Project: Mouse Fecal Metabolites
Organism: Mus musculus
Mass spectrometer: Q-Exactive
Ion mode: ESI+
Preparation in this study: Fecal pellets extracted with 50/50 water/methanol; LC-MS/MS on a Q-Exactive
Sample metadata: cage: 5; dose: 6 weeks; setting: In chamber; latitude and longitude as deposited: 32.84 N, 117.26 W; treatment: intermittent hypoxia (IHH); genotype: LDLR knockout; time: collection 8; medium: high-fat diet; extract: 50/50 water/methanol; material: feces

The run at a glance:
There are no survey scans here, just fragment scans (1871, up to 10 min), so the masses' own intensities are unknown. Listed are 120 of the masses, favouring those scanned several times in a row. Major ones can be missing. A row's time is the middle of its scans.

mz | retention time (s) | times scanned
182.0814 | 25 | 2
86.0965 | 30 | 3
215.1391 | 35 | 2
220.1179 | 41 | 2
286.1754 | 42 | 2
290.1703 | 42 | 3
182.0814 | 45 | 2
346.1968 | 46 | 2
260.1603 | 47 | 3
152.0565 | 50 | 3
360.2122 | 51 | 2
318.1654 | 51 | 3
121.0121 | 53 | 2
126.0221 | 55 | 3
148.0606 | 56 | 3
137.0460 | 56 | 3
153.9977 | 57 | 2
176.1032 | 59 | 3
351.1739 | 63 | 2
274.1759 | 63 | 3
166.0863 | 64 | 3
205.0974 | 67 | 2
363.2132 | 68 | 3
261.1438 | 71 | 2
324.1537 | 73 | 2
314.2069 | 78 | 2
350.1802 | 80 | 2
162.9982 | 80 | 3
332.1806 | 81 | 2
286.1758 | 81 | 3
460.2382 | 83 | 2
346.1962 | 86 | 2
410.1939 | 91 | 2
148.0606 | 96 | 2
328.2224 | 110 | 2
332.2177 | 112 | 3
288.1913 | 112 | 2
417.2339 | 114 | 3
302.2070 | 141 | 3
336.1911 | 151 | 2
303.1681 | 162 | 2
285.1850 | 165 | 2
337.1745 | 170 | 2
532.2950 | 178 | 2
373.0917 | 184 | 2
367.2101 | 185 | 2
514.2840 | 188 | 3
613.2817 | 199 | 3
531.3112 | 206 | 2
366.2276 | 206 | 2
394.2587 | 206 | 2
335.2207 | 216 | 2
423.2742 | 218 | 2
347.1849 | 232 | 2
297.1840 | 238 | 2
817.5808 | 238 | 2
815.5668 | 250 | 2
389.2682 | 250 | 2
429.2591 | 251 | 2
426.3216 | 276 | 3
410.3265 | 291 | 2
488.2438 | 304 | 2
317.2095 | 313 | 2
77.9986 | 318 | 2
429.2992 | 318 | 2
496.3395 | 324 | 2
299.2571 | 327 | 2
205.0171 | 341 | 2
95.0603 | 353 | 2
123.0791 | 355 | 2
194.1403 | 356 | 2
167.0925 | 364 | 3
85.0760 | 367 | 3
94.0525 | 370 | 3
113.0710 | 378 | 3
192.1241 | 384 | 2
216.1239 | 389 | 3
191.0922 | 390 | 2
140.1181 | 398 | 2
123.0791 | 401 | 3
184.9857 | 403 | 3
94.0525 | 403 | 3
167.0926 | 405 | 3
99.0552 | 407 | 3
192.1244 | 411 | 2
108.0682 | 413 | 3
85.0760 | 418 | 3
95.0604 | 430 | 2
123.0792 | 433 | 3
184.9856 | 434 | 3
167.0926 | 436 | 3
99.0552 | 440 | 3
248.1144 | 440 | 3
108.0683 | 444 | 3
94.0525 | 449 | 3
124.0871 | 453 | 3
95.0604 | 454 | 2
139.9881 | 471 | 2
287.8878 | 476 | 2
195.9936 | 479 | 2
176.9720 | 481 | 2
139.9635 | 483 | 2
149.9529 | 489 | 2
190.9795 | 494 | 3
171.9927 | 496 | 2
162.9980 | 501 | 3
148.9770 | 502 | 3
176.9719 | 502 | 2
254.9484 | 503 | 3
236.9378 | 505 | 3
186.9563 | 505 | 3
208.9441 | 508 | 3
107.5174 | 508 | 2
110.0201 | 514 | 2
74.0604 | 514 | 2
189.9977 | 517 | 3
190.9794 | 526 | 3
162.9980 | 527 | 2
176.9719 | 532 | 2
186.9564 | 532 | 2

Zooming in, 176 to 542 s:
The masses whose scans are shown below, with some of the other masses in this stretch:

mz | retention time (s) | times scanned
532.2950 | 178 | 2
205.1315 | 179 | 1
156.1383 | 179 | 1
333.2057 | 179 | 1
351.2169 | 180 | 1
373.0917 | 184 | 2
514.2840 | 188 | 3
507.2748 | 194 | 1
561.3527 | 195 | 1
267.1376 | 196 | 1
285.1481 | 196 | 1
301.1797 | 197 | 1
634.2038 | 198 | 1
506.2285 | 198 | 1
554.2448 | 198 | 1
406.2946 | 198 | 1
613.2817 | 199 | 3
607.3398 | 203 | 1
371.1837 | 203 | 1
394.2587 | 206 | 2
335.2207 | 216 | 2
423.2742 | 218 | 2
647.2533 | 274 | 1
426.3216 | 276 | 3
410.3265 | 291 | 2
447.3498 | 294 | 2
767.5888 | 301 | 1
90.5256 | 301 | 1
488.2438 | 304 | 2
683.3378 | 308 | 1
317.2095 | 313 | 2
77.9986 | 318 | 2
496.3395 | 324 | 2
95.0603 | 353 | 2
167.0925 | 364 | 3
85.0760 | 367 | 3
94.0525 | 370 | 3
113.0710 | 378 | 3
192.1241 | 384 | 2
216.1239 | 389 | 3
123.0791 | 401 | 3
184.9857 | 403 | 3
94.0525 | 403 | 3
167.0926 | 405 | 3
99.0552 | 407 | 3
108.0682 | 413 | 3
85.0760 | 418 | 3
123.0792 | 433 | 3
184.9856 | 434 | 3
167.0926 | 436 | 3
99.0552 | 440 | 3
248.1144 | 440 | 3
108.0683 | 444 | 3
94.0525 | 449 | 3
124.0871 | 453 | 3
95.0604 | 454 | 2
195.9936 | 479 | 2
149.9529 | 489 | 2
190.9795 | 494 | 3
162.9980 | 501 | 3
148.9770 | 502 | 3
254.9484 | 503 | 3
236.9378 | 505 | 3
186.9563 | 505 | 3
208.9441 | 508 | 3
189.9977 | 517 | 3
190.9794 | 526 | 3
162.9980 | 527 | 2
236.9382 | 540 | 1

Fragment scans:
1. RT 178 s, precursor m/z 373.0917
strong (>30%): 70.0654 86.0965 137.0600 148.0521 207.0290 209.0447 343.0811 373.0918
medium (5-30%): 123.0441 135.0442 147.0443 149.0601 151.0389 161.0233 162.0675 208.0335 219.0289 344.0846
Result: Losses from the precursor: CH2O to 343.0811. By mass alone: 86.0965 C5H12N+, 70.0654 C4H8N+. Possible markers: 86.0965 (leucine or isoleucine immonium), 70.0654 (proline immonium). Candidate ion formulas, none certain: C11H21N2O10S+ 0.28. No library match.

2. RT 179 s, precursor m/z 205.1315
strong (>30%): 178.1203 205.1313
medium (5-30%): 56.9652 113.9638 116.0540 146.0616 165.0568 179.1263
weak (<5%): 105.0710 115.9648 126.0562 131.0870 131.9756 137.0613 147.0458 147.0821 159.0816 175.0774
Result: The ion is C10H18N2NaO+. A better scan would help confirm this. Estimated probability 0.93.
Peak formulas, by exact mass:
205.1313 C10H18N2NaO+ precursor
178.1203 C9H17NNaO+ (loss of HCN)
105.0710 C8H9+

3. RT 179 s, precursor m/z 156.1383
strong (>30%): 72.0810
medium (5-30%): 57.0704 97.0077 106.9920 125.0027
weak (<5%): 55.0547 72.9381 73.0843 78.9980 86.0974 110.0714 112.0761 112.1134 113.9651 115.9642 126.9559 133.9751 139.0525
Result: Likely formula C9H17NO ([M+H]+, ion C9H18NO+). Estimated probability 0.80.
Peak formulas, by exact mass:
72.0810 C4H10N+ (loss of C5H8O)
57.0704 C4H9+ (loss of C5H9NO)

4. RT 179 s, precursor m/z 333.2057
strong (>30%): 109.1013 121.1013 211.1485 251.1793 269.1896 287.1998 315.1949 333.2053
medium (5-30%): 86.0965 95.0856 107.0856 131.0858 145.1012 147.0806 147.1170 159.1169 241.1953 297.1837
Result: Losses from the precursor: H2O to 315.1949, 2 H2O to 297.1837, CH2O2 to 287.1998, CH2O2 + H2O to 269.1896. By mass alone: 159.1169 C12H15+, 147.1170 C11H15+, 145.1012 C11H13+, 131.0858 C10H11+, 121.1013 C9H13+, 109.1013 C8H13+, 107.0856 C8H11+, 95.0856 C7H11+, 86.0965 C5H12N+. Possible markers: 86.0965 (leucine or isoleucine immonium). Formula: undetermined. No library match.

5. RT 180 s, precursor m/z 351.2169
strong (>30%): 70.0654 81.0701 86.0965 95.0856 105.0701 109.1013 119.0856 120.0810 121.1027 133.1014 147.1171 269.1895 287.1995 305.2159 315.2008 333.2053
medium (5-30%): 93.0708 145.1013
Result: Losses from the precursor: H2O to 333.2053, CH2O2 + H2O to 287.1995. By mass alone: 147.1171 C11H15+, 145.1013 C11H13+, 133.1014 C10H13+, 120.0810 C8H10N+, 119.0856 C9H11+, 109.1013 C8H13+, 105.0701 C8H9+, 95.0856 C7H11+, 93.0708 C7H9+, 86.0965 C5H12N+, 81.0701 C6H9+, 70.0654 C4H8N+. Possible markers: 120.0810 (phenylalanine immonium), 86.0965 (leucine or isoleucine immonium), 70.0654 (proline immonium). Candidate ion formulas, none certain: C21H27N4O+ 0.38. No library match.

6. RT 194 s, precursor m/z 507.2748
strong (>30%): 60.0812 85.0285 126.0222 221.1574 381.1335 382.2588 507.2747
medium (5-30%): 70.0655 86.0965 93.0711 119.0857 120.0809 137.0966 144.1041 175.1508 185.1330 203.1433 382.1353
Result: Likely formula C23H42N2O8S ([M+H]+, ion C23H43N2O8S+). Estimated probability 0.76.
Chance of each structure for C23H42N2O8S [M+H]+:
C[N+](C)(C)CC(CC(=O)[O-])OC(=O)CCCCCCCC=CCCCC(=O)NCCS(=O)(=O)O (in silico), p=0.11
other, p=0.89
Peak formulas, by exact mass:
507.2747 C23H43N2O8S+ precursor
382.2588 C21H36NO5+ (loss of C2H7NO3S)
381.1335 C14H25N2O8S+ (loss of C9H18)
221.1574 C11H25O2S+
203.1433 C14H19O+
185.1330 C14H17+
175.1508 C10H23S+
137.0966 C9H13O+
126.0222 C2H8NO3S+
120.0809 C8H10N+
119.0857 C9H11+
93.0711 C7H9+
86.0965 C5H12N+
85.0285 C4H5O2+
70.0655 C4H8N+
60.0812 C3H10N+

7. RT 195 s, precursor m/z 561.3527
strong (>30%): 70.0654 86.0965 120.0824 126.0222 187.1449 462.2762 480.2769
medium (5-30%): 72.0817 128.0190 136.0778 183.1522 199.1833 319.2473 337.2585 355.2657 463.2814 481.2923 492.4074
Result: Ion formula probably C28H53N2O7S+. A better scan would help confirm this. Estimated probability 0.60.
Peak formulas, by exact mass:
481.2923 C22H45N2O7S+ (loss of C6H8)
480.2769 C26H42NO5S+
463.2814 C22H43N2O6S+ (loss of C6H10O)
355.2657 C21H39O2S+
187.1449 C9H19N2O2+
128.0190 CH6NO6+
126.0222 C2H8NO3S+
86.0965 C5H12N+
72.0817 C4H10N+
70.0654 C4H8N+

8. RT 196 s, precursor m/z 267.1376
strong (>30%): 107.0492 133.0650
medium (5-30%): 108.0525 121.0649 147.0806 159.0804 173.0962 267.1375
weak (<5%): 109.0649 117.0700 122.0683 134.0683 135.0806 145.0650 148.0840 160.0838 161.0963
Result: Likely formula C18H18O2 ([M+H]+, ion C18H19O2+). Estimated probability 0.79.
Chance of each structure for C18H18O2 [M+H]+:
4b,5,6,10b,11,12-hexahydrochrysene-2,8-diol, Oc1ccc2c(c1)CCC1c3ccc(O)cc3CCC21, p=0.08
Oc1ccc2c(c1)CCC1(C2)Cc2ccc(O)cc2C1, p=0.05
Oc1ccc2c(c1)CC1(CC2)Cc2ccc(O)cc2C1, p=0.04
other, p=0.83
Peak formulas, by exact mass:
267.1375 C18H19O2+ precursor
173.0962 C12H13O+ (loss of C6H6O)
159.0804 C11H11O+ (loss of C7H8O)
147.0806 C10H11O+ (loss of C8H8O)
133.0650 C9H9O+ (loss of C9H10O)
121.0649 C8H9O+ (loss of C10H10O)
107.0492 C7H7O+ (loss of C11H12O)

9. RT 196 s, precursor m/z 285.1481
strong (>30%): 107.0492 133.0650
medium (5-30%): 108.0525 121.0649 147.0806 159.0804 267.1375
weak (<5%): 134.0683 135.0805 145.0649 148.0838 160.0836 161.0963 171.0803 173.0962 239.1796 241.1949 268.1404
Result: C18H22O4, seen as [M+H-H2O]+. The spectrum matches Enterodiol, OCC(Cc1cccc(O)c1)C(CO)Cc1cccc(O)c1 (MSI level 2). No standard was run, so an isomer is possible. Belongs to Dibenzylbutane lignans.
Peak formulas, by exact mass:
267.1375 C18H19O2+ (loss of H2O)
173.0962 C12H13O+ (loss of C6H8O2)
161.0963 C11H13O+ (loss of C7H8O2)
159.0804 C11H11O+ (loss of C7H10O2)
147.0806 C10H11O+ (loss of C8H10O2)
145.0649 C10H9O+ (loss of C8H12O2)
135.0805 C9H11O+ (loss of C9H10O2)
133.0650 C9H9O+ (loss of C9H12O2)
121.0649 C8H9O+ (loss of C10H12O2)
107.0492 C7H7O+ from *Cc1cccc(O)c1

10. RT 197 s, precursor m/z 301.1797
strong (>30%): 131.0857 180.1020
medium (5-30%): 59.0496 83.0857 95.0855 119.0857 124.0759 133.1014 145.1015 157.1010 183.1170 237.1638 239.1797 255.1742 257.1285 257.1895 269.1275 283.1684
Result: The ion is C19H25O3+. Estimated probability 0.97.
Peak formulas, by exact mass:
283.1684 C19H23O2+ (loss of H2O)
257.1895 C18H25O+ (loss of CO2)
255.1742 C18H23O+ (loss of CH2O2)
239.1797 C18H23+ (loss of CH2O3)
237.1638 C18H21+ (loss of CH2O2 + H2O)
183.1170 C14H15+ (loss of C5H10O3)
157.1010 C12H13+ (loss of C7H12O3)
145.1015 C11H13+ (loss of C8H12O3)
133.1014 C10H13+ (loss of C9H12O3)
131.0857 C10H11+ (loss of C9H14O3)
119.0857 C9H11+ (loss of C10H14O3)
95.0855 C7H11+
83.0857 C6H11+
59.0496 C3H7O+

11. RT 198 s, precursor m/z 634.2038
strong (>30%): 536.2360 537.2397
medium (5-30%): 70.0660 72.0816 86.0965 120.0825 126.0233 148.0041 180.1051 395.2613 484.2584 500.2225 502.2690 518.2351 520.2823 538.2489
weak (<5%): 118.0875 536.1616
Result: By mass alone: 86.0965 C5H12N+, 72.0816 C4H10N+, 70.0660 C4H8N+. Possible markers: 86.0965 (leucine or isoleucine immonium). Formula: undetermined. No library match.

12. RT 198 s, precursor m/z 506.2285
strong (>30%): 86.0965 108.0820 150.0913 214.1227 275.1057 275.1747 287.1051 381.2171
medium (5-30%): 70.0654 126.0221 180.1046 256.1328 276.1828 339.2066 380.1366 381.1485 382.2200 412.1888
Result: By mass alone: 108.0820 C7H10N+, 86.0965 C5H12N+, 70.0654 C4H8N+. Possible markers: 86.0965 (leucine or isoleucine immonium). Formula: undetermined. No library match.

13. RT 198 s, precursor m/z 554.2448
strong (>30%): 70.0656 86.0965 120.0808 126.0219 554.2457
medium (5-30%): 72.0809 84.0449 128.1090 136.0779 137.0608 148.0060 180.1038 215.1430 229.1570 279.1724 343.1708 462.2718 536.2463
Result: By mass alone: 137.0608 C8H9O2+, 120.0808 C8H10N+, 86.0965 C5H12N+, 84.0449 C4H6NO+, 72.0809 C4H10N+, 70.0656 C4H8N+. Possible markers: 120.0808 (phenylalanine immonium), 86.0965 (leucine or isoleucine immonium), 70.0656 (proline immonium). Formula: undetermined. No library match.

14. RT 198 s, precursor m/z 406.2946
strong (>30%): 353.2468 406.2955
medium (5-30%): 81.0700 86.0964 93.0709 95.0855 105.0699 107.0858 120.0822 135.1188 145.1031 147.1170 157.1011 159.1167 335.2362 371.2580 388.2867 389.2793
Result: The ion is C24H40NO4+. Estimated probability 0.96. Class: Steroids and steroid derivatives. A better scan would help confirm this.
Chance of each structure for C24H36O4 [M+NH4]+:
3,6-Diketocholanic acid, CC(CCC(=O)O)C1CCC2C3CC(=O)C4CC(=O)CCC4(C)C3CCC12C, p=0.08
3,7-Diketocholanic acid, CC(CCC(=O)O)C1CCC2C3C(=O)CC4CC(=O)CCC4(C)C3CCC12C, p=0.04
CC(CCC(=O)O)C1CCC2C3CCC4CC(=O)C(=O)CC4(C)C3CCC12C, p=0.03
other, p=0.85
Peak formulas, by exact mass:
406.2955 C24H40NO4+ precursor
388.2867 C24H38NO3+ (loss of H2O)
371.2580 C24H35O3+ (loss of H2O + NH3)
353.2468 C24H33O2+ (loss of 2 H2O + NH3)
335.2362 C24H31O+
159.1167 C12H15+
157.1011 C12H13+
147.1170 C11H15+
107.0858 C8H11+
105.0699 C8H9+
95.0855 C7H11+
93.0709 C7H9+
86.0964 C5H12N+
81.0700 C6H9+

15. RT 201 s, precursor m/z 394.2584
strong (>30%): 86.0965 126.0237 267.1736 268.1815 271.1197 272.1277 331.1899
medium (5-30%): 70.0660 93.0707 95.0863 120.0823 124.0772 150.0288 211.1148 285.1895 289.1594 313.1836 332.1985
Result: Ion formula probably C22H36NO5+.

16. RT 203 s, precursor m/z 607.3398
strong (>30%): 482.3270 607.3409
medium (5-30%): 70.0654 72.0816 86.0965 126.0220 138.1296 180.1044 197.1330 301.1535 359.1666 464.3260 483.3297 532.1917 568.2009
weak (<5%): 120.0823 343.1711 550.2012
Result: By mass alone: 86.0965 C5H12N+, 72.0816 C4H10N+, 70.0654 C4H8N+. Possible markers: 86.0965 (leucine or isoleucine immonium), 70.0654 (proline immonium). Formula: undetermined. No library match.

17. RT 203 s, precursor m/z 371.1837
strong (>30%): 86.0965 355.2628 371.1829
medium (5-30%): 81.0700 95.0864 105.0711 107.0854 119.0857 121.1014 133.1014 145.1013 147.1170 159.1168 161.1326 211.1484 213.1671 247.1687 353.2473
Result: By mass alone: 161.1326 C12H17+, 159.1168 C12H15+, 147.1170 C11H15+, 145.1013 C11H13+, 133.1014 C10H13+, 121.1014 C9H13+, 119.0857 C9H11+, 107.0854 C8H11+, 105.0711 C8H9+, 95.0864 C7H11+, 86.0965 C5H12N+, 81.0700 C6H9+. Possible markers: 86.0965 (leucine or isoleucine immonium). Formula: undetermined. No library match.

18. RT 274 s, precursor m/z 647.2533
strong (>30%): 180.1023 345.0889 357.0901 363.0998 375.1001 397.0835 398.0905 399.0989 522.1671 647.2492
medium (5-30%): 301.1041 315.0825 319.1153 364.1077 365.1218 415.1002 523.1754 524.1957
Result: Formula: undetermined. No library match.

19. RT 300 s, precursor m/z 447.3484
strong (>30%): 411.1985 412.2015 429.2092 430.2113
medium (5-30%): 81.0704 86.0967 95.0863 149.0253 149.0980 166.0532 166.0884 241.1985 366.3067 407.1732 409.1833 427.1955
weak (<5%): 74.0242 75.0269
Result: Ion formula probably C28H47O4+. A better scan would help confirm this. Much of the strong signal is not assigned to this ion.

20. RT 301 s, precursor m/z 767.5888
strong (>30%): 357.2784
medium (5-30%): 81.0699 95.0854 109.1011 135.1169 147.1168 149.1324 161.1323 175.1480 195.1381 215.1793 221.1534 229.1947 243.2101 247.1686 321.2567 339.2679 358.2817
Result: By mass alone: 161.1323 C12H17+, 149.1324 C11H17+, 147.1168 C11H15+, 135.1169 C10H15+, 109.1011 C8H13+, 95.0854 C7H11+, 81.0699 C6H9+. Formula: undetermined. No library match.

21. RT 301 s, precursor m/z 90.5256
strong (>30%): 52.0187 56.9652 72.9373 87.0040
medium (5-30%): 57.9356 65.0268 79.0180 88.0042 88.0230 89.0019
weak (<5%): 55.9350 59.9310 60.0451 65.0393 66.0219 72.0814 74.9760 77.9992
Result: Formula: undetermined. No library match.

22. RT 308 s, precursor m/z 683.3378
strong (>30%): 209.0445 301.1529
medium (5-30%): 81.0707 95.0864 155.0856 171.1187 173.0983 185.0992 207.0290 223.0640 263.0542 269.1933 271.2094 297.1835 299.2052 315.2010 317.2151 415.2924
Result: By mass alone: 155.0856 C12H11+, 95.0864 C7H11+, 81.0707 C6H9+. Formula: undetermined. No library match.

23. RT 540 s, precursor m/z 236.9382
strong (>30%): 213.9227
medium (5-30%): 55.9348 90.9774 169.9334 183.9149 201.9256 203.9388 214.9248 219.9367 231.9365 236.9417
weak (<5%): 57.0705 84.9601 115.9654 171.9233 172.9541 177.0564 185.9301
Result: Likely inorganic or metal-containing ion. Estimated probability 0.80.

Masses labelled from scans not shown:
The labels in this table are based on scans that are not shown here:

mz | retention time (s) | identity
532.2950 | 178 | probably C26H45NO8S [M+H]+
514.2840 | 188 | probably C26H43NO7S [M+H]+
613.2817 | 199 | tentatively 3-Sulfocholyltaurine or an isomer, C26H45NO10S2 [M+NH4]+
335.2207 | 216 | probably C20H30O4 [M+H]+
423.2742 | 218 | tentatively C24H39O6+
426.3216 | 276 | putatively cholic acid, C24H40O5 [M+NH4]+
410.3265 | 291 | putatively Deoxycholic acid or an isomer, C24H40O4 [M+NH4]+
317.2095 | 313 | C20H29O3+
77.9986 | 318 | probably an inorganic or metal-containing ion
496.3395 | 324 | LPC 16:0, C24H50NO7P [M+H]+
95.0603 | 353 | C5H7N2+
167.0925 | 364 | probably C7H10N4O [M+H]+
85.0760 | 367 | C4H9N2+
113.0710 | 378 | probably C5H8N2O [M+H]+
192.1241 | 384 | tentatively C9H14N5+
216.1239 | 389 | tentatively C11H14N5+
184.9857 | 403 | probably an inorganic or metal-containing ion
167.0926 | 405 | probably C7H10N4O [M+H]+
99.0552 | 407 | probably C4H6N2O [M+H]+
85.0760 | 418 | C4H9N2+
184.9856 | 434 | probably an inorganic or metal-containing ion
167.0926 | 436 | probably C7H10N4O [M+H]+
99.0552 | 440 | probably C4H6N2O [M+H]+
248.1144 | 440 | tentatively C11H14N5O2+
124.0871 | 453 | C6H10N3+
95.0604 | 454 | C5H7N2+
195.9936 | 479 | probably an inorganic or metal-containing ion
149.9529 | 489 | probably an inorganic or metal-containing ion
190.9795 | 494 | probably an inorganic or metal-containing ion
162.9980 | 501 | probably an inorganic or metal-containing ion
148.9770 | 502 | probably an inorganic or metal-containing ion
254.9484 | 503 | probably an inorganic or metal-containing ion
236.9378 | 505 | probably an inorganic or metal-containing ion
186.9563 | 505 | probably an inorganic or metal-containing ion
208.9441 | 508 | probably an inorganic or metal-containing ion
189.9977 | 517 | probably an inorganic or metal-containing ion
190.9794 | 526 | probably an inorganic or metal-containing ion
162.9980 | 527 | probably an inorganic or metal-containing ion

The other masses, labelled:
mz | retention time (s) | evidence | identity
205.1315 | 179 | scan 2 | probably C10H18N2NaO+
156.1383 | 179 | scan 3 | probably C9H17NO [M+H]+
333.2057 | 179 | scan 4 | not assigned
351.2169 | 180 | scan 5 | not assigned
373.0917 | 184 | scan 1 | not assigned
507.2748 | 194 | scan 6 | probably C23H42N2O8S [M+H]+
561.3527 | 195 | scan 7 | tentatively C28H53N2O7S+
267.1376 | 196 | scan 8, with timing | probably [M+H-2H2O]+ of the molecule that gives 285.1481 (putatively Enterodiol)
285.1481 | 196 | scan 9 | putatively Enterodiol, C18H22O4 [M+H-H2O]+
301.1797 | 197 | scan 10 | C19H25O3+
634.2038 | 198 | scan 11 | not assigned
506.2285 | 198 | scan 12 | not assigned
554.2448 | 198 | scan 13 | not assigned
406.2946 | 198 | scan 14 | probably C24H40NO4+
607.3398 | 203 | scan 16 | not assigned
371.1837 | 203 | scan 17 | not assigned
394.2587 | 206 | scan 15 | tentatively C22H36NO5+
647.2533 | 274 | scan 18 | not assigned
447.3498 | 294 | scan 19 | tentatively C28H47O4+ (the spectrum may be mixed)
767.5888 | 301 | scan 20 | not assigned
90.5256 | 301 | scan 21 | not assigned
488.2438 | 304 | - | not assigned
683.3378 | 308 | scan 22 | not assigned
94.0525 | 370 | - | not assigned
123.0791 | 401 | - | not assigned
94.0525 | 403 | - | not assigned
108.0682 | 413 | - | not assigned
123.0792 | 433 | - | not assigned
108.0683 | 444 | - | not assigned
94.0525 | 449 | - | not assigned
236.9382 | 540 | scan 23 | probably an inorganic or metal-containing ion

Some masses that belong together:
- At 196 s, 2 masses probably come from one molecule, putatively Enterodiol (C18H22O4): 285.1481 [M+H-H2O]+ and 267.1376 [M+H-2H2O]+.